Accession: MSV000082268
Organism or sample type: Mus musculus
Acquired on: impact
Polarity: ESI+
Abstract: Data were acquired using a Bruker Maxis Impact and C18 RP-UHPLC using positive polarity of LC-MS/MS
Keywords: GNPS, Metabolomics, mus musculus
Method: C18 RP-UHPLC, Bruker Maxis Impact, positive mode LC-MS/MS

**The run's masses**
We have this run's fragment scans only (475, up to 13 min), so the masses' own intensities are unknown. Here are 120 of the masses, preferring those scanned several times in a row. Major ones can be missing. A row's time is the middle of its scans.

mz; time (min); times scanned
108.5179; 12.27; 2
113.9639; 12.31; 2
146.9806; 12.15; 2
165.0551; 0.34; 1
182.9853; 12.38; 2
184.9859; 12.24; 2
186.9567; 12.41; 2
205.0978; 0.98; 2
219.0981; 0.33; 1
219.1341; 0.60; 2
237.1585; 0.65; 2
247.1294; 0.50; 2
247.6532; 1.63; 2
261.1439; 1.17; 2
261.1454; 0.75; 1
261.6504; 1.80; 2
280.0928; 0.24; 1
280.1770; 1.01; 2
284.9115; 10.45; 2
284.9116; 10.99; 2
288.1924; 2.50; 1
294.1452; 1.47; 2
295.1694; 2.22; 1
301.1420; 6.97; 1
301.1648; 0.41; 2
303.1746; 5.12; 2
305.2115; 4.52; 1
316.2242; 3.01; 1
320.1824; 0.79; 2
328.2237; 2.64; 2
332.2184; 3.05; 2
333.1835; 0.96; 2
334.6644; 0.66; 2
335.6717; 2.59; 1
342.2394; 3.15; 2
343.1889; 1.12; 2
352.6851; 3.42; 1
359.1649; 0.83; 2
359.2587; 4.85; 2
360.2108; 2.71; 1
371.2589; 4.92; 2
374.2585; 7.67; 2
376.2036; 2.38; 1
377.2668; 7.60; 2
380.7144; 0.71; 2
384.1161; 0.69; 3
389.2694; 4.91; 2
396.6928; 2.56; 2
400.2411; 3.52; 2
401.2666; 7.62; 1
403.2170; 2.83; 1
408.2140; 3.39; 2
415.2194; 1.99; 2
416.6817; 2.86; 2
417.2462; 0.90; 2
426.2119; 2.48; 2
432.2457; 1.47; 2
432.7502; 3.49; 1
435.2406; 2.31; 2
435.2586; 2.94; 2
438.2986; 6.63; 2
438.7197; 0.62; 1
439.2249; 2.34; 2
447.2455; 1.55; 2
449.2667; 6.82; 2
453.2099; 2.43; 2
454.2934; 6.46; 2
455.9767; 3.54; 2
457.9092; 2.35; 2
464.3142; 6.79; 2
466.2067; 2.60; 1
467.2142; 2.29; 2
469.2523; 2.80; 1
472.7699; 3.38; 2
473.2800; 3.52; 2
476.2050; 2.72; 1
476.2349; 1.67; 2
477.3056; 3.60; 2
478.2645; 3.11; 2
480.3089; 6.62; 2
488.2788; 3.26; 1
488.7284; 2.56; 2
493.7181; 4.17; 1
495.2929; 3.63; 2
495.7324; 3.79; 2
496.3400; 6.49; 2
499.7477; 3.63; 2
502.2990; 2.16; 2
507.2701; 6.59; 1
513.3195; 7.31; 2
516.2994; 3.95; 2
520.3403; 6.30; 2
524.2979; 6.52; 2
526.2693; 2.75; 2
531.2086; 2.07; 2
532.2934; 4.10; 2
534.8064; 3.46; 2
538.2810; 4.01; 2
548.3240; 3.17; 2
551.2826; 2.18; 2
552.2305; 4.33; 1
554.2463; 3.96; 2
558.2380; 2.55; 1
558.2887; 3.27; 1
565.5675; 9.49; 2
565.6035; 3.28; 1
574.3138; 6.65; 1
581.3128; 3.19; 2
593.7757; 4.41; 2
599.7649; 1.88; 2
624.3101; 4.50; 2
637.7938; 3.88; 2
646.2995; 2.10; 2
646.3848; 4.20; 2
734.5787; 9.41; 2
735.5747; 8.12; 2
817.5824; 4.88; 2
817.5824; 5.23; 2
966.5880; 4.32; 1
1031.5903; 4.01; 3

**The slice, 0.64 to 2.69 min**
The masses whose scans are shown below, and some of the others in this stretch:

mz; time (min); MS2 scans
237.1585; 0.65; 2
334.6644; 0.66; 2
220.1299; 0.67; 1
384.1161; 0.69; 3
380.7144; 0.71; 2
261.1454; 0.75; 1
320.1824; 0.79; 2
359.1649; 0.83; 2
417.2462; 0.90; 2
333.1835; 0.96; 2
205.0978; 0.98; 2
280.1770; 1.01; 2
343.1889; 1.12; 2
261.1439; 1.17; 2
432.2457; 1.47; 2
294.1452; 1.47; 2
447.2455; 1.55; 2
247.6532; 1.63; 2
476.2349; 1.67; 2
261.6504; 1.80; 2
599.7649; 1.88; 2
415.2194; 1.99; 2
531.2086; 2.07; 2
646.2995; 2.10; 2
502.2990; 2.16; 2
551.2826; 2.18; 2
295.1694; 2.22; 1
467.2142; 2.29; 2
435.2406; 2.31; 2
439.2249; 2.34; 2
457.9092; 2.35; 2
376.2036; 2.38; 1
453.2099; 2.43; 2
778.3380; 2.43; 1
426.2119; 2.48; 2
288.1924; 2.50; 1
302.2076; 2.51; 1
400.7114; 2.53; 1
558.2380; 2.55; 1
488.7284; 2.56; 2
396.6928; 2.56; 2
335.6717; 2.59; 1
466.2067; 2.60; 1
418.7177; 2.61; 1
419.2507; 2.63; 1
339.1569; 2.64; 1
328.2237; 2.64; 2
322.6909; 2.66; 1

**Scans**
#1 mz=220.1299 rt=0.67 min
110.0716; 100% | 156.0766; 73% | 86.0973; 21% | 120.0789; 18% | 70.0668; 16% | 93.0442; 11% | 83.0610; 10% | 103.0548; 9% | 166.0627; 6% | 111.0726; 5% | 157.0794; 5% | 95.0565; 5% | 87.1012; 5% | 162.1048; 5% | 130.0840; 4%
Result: Small ions: 83.0610 C4H7N2+. Ranked ion formulas (unconfirmed): C8H18N3O4+ 0.15.

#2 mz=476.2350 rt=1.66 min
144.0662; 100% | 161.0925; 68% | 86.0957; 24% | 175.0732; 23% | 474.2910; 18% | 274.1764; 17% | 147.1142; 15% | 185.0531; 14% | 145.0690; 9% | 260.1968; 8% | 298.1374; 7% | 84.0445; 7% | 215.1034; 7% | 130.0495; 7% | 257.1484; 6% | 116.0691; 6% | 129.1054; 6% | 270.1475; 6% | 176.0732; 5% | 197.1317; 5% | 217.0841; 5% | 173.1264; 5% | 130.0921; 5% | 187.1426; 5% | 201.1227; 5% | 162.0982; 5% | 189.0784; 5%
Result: Small ions: 161.0925 C6H13N2O3+, 144.0662 C6H10NO3+, 130.0495 C5H8NO3+, 84.0445 C4H6NO+.

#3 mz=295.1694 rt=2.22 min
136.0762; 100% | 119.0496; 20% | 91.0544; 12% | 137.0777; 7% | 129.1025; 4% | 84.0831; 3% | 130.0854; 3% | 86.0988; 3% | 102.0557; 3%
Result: Small ions: 91.0544 C7H7+. Ranked ion formulas (unconfirmed): C12H27N2O4S+ 0.16.

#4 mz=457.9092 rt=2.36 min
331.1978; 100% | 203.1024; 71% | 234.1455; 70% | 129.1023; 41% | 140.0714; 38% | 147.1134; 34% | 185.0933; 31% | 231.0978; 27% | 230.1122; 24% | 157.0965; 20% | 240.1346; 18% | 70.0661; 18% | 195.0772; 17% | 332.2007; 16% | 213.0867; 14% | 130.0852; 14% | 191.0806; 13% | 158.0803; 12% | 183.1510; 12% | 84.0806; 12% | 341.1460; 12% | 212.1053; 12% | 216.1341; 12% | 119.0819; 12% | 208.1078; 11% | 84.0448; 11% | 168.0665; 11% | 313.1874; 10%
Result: Small ions: 168.0665 C8H10NO3+, 147.1134 C6H15N2O2+, 140.0714 C7H10NO2+, 119.0819 C4H11N2O2+, 84.0806 C5H10N+, 84.0448 C4H6NO+.

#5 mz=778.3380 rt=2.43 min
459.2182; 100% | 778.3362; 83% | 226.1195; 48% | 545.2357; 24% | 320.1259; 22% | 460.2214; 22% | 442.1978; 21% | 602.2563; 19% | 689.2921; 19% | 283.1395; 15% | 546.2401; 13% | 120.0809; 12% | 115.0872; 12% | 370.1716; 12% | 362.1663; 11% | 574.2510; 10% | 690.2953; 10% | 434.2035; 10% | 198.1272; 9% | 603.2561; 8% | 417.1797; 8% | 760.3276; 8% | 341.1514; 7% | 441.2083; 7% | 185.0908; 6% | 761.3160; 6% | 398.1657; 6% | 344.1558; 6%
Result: Small ions: 115.0872 C5H11N2O+.

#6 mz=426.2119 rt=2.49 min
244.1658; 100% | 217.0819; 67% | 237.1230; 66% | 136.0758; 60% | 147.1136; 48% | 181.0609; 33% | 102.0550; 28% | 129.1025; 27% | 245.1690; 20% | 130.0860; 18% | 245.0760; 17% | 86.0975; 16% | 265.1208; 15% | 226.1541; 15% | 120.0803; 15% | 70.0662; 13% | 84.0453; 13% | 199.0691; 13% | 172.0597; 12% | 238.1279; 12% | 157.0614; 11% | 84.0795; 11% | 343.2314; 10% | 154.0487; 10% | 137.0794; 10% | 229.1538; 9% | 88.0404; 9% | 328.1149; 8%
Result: Small ions: 157.0614 C6H9N2O3+, 147.1136 C6H15N2O2+, 102.0550 C4H8NO2+.

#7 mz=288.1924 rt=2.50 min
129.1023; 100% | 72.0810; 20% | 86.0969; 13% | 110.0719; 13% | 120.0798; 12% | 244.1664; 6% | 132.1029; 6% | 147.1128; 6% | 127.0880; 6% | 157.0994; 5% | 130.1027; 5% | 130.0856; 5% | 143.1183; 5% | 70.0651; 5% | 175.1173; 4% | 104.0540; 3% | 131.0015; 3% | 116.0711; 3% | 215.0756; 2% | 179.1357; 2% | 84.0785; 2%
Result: Ion C13H26N3O4+, likely [M+H]+ of C13H25N3O4; structure open. This scan alone may not settle the call. Confidence 0.93.
Chance of each structure for C13H25N3O4 [M+H]+: Gly-Ile-Val, CCC(C)C(NC(=O)CN)C(=O)NC(C(=O)O)C(C)C, p=0.07 | Gly-Val-Ile, CCC(C)C(NC(=O)C(NC(=O)CN)C(C)C)C(=O)O, p=0.05 | other, p=0.88
Peaks: m/z 244.1664 C11H22N3O3+ (C2H4O lost) | m/z 147.1128 C6H15N2O2+ | m/z 143.1183 C7H15N2O+ | m/z 132.1029 C6H14NO2+ | m/z 130.0856 C6H12NO2+ | m/z 110.0719 C5H8N3+ | m/z 86.0969 C5H12N+ | m/z 72.0810 C4H10N+ | m/z 70.0651 C4H8N+

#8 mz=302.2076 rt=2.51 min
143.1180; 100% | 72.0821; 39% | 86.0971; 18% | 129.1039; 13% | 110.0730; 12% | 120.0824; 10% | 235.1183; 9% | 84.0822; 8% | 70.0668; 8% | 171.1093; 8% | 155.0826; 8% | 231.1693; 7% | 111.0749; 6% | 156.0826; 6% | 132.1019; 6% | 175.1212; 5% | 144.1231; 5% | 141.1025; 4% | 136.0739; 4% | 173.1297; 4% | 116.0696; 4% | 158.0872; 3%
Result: Ion C14H28N3O4+, likely [M+H]+ of C14H27N3O4; structure open. This scan alone may not settle the call. Confidence 0.92.
Chance of each structure for C14H27N3O4 [M+H]+: Ala-Leu-Val, CC(C)CC(NC(=O)C(C)N)C(=O)NC(C(=O)O)C(C)C, p=0.11 | Ala-Ile-Val, CCC(C)C(NC(=O)C(C)N)C(=O)NC(C(=O)O)C(C)C, p=0.10 | Leu-Ala-Val, CC(C)CC(N)C(=O)NC(C)C(=O)NC(C(=O)O)C(C)C, p=0.03 | other, p=0.76
Peaks: m/z 173.1297 C8H17N2O2+ | m/z 155.0826 C7H11N2O2+ | m/z 143.1180 C7H15N2O+ | m/z 141.1025 C7H13N2O+ | m/z 132.1019 C6H14NO2+ | m/z 86.0971 C5H12N+

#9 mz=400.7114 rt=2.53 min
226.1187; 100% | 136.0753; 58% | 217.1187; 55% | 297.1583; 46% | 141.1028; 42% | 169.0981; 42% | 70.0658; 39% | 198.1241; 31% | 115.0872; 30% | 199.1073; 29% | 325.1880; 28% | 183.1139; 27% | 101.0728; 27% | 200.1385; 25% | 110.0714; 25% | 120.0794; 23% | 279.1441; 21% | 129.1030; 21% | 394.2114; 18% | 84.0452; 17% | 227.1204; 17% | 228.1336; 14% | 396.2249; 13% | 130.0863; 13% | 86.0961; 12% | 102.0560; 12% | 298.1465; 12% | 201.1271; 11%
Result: Small ions: 141.1028 C7H13N2O+, 130.0863 C6H12NO2+, 115.0872 C5H11N2O+, 110.0714 C5H8N3+, 86.0961 C5H12N+, 70.0658 C4H8N+. Possible markers: 110.0714 (histidine immonium), 70.0658 (proline immonium).

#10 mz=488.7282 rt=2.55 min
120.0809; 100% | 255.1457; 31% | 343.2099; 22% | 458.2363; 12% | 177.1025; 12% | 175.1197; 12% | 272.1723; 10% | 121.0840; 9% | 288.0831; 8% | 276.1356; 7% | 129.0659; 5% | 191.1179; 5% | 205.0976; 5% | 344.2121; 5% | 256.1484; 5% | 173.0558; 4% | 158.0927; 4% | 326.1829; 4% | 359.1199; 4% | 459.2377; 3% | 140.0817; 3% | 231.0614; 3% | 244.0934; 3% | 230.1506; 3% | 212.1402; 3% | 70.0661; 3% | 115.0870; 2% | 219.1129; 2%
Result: Small ions: 129.0659 C5H9N2O2+.

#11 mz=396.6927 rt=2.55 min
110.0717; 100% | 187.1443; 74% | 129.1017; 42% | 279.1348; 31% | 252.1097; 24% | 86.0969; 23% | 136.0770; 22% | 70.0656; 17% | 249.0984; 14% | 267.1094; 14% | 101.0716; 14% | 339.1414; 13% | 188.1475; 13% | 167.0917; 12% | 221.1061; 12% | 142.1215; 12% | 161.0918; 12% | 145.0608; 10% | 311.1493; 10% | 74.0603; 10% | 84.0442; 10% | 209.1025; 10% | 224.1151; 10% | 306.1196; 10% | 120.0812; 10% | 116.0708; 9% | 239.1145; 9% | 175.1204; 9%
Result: Small ions: 167.0917 C6H15O5+, 161.0918 C6H13N2O3+, 145.0608 C5H9N2O3+, 116.0708 C5H10NO2+, 110.0717 C5H8N3+, 101.0716 C4H9N2O+, 86.0969 C5H12N+, 84.0442 C4H6NO+, 74.0603 C3H8NO+, 70.0656 C4H8N+. Possible markers: 110.0717 (histidine immonium), 86.0969 (leucine or isoleucine immonium), 70.0656 (proline immonium).

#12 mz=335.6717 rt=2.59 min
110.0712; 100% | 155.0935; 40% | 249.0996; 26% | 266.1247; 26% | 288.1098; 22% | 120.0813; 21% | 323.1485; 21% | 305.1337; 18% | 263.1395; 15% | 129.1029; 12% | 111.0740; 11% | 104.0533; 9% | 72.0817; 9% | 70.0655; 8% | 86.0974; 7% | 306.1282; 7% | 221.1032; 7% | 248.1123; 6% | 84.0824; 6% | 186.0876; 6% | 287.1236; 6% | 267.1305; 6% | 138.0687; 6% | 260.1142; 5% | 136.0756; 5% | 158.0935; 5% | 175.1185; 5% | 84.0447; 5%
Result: Small ions: 110.0712 C5H8N3+, 70.0655 C4H8N+. Possible markers: 110.0712 (histidine immonium).

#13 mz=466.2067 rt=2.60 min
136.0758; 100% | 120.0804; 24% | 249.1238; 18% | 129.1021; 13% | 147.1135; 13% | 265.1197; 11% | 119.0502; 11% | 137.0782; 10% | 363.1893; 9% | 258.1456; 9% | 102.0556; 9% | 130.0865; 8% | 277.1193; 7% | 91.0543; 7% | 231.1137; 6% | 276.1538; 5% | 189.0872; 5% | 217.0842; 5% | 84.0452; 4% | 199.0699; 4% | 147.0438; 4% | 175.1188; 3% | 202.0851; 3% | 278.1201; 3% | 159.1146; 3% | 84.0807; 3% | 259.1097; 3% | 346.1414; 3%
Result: Small ions: 147.1135 C6H15N2O2+, 130.0865 C6H12NO2+, 102.0556 C4H8NO2+, 91.0543 C7H7+.

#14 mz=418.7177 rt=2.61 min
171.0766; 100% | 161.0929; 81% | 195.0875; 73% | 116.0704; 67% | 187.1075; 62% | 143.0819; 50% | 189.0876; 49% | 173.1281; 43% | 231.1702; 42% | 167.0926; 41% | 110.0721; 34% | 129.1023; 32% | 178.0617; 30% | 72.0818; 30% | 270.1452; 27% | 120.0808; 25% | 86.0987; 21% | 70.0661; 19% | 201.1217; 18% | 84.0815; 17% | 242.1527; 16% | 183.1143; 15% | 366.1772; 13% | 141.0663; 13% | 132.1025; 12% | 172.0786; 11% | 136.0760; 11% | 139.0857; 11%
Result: Small ions: 171.0766 C7H11N2O3+, 143.0819 C6H11N2O2+, 141.0663 C6H9N2O2+, 132.1025 C6H14NO2+, 116.0704 C5H10NO2+, 84.0815 C5H10N+. Possible markers: 84.0815 (lysine or pipecolate immonium).

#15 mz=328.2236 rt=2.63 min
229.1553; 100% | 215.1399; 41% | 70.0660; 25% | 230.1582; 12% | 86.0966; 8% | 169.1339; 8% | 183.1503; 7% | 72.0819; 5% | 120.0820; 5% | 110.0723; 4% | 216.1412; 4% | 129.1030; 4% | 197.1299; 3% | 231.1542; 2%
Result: [M+H]+ of C16H29N3O4; a weak lead is CCC(C)C(NC(=O)C1CCCN1C(=O)C(N)C(C)C)C(=O)O or something close to it. Confidence 0.52.
Chance of each structure for C16H29N3O4 [M+H]+: CCC(C)C(NC(=O)C1CCCN1C(=O)C(N)C(C)C)C(=O)O, p=0.32 | Diprotin B, CC(C)CC(NC(=O)C1CCCN1C(=O)C(N)C(C)C)C(=O)O, p=0.21 | Ile-Pro-Val, CCC(C)C(N)C(=O)N1CCCC1C(=O)NC(C(=O)O)C(C)C, p=0.04 | other, p=0.43
Peaks: m/z 229.1553 C11H21N2O3+ (C5H9NO lost) | m/z 215.1399 C10H19N2O3+ | m/z 183.1503 C10H19N2O+ | m/z 169.1339 C9H17N2O+ | m/z 110.0723 C5H8N3+ | m/z 86.0966 C5H12N+ | m/z 70.0660 C4H8N+

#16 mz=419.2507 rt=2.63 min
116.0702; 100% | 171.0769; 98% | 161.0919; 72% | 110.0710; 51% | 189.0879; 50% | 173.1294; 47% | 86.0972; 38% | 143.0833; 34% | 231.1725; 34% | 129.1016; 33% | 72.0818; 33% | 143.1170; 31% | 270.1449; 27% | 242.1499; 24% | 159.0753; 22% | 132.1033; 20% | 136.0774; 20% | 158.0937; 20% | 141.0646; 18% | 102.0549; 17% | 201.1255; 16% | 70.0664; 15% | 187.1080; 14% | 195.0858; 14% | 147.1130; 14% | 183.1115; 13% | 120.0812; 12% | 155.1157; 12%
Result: [M+H]+ of C18H34N4O7; a weak lead is CC(C)CC(NC(=O)C(NC(=O)C(NC(=O)C(N)CO)C(C)O)C(C)C)C(=O)O or something close to it. Confidence 0.51.
Chance of each structure for C18H34N4O7 [M+H]+: CC(C)CC(NC(=O)C(NC(=O)C(NC(=O)C(N)CO)C(C)O)C(C)C)C(=O)O, p=0.22 | CCC(C)C(NC(=O)C(NC(=O)C(NC(=O)C(N)CO)C(C)O)C(C)C)C(=O)O (in silico), p=0.04 | other, p=0.74
Peaks: m/z 270.1449 C12H20N3O4+ | m/z 242.1499 C11H20N3O3+ | m/z 201.1255 C12H15N3+• | m/z 195.0858 C7H15O6+ | m/z 189.0879 C7H13N2O4+ | m/z 187.1080 C8H15N2O3+ | m/z 173.1294 C8H17N2O2+ | m/z 171.0769 C7H11N2O3+ | m/z 161.0919 C6H13N2O3+ | m/z 147.1130 C6H15N2O2+ | m/z 116.0702 C5H10NO2+ | m/z 110.0710 C5H8N3+ | m/z 102.0549 C4H8NO2+ | m/z 86.0972 C5H12N+ | m/z 72.0818 C4H10N+

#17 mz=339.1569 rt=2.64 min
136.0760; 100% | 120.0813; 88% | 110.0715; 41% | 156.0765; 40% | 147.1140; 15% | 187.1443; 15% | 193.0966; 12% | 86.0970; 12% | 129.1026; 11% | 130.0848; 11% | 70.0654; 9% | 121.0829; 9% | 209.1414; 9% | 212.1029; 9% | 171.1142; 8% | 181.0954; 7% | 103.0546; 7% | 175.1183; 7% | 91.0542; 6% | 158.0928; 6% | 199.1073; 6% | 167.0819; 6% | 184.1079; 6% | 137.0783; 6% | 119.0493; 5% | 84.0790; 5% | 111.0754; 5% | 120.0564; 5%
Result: Small ions: 167.0819 C8H11N2O2+, 158.0928 C6H12N3O2+, 156.0765 C6H10N3O2+, 110.0715 C5H8N3+, 103.0546 C8H7+, 91.0542 C7H7+, 86.0970 C5H12N+, 70.0654 C4H8N+. Possible markers: 110.0715 (histidine immonium). Ranked ion formulas (unconfirmed): C17H19N6O2+ 0.15.

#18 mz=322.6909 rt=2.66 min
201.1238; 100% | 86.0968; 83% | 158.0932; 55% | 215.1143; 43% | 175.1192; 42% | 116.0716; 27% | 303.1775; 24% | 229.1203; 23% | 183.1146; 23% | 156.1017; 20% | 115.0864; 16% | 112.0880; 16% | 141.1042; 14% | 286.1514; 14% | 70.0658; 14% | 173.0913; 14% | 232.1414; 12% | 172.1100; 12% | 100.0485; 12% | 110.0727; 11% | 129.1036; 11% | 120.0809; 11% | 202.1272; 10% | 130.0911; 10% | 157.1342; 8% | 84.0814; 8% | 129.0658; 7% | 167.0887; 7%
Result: Small ions: 115.0864 C5H11N2O+, 86.0968 C5H12N+, 84.0814 C5H10N+, 70.0658 C4H8N+. Possible markers: 86.0968 (leucine or isoleucine immonium).

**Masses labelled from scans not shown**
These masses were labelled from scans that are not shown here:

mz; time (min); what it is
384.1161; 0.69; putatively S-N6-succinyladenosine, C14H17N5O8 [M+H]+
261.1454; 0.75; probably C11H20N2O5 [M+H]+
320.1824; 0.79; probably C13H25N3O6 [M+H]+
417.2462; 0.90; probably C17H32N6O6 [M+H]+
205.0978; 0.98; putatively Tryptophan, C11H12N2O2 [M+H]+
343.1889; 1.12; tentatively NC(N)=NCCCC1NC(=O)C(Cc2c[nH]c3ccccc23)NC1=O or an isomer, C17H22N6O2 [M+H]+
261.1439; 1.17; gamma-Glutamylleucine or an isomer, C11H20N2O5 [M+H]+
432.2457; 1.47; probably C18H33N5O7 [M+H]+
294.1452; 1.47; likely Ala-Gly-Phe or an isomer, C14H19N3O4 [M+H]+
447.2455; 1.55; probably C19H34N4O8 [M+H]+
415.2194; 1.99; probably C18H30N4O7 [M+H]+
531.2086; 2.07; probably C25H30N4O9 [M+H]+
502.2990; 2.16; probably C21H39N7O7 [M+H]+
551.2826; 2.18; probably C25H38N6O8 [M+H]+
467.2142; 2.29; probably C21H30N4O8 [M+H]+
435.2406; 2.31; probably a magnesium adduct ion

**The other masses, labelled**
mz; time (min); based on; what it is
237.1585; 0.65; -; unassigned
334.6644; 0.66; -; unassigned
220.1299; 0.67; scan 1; unassigned
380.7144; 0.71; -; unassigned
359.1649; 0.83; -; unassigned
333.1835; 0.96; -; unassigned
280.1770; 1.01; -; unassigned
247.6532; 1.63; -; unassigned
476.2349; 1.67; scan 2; unassigned
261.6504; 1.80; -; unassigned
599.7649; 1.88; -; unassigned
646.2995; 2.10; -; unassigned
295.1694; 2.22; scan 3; unassigned
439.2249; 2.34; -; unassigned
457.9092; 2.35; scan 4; unassigned
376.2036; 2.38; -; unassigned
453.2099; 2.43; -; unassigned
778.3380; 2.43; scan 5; unassigned
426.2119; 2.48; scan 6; unassigned
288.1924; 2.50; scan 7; probably C13H25N3O4 [M+H]+
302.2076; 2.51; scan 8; probably C14H27N3O4 [M+H]+
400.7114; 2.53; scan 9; unassigned
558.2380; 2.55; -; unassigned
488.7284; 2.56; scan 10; unassigned
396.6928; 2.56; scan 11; unassigned
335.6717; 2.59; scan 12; unassigned
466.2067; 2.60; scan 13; unassigned
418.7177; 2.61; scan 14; unassigned
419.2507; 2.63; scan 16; tentatively CC(C)CC(NC(=O)C(NC(=O)C(NC(=O)C(N)CO)C(C)O)C(C)C)C(=O)O or an isomer, C18H34N4O7 [M+H]+
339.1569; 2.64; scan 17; unassigned
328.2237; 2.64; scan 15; tentatively CCC(C)C(NC(=O)C1CCCN1C(=O)C(N)C(C)C)C(=O)O or an isomer, C16H29N3O4 [M+H]+
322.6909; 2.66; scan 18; unassigned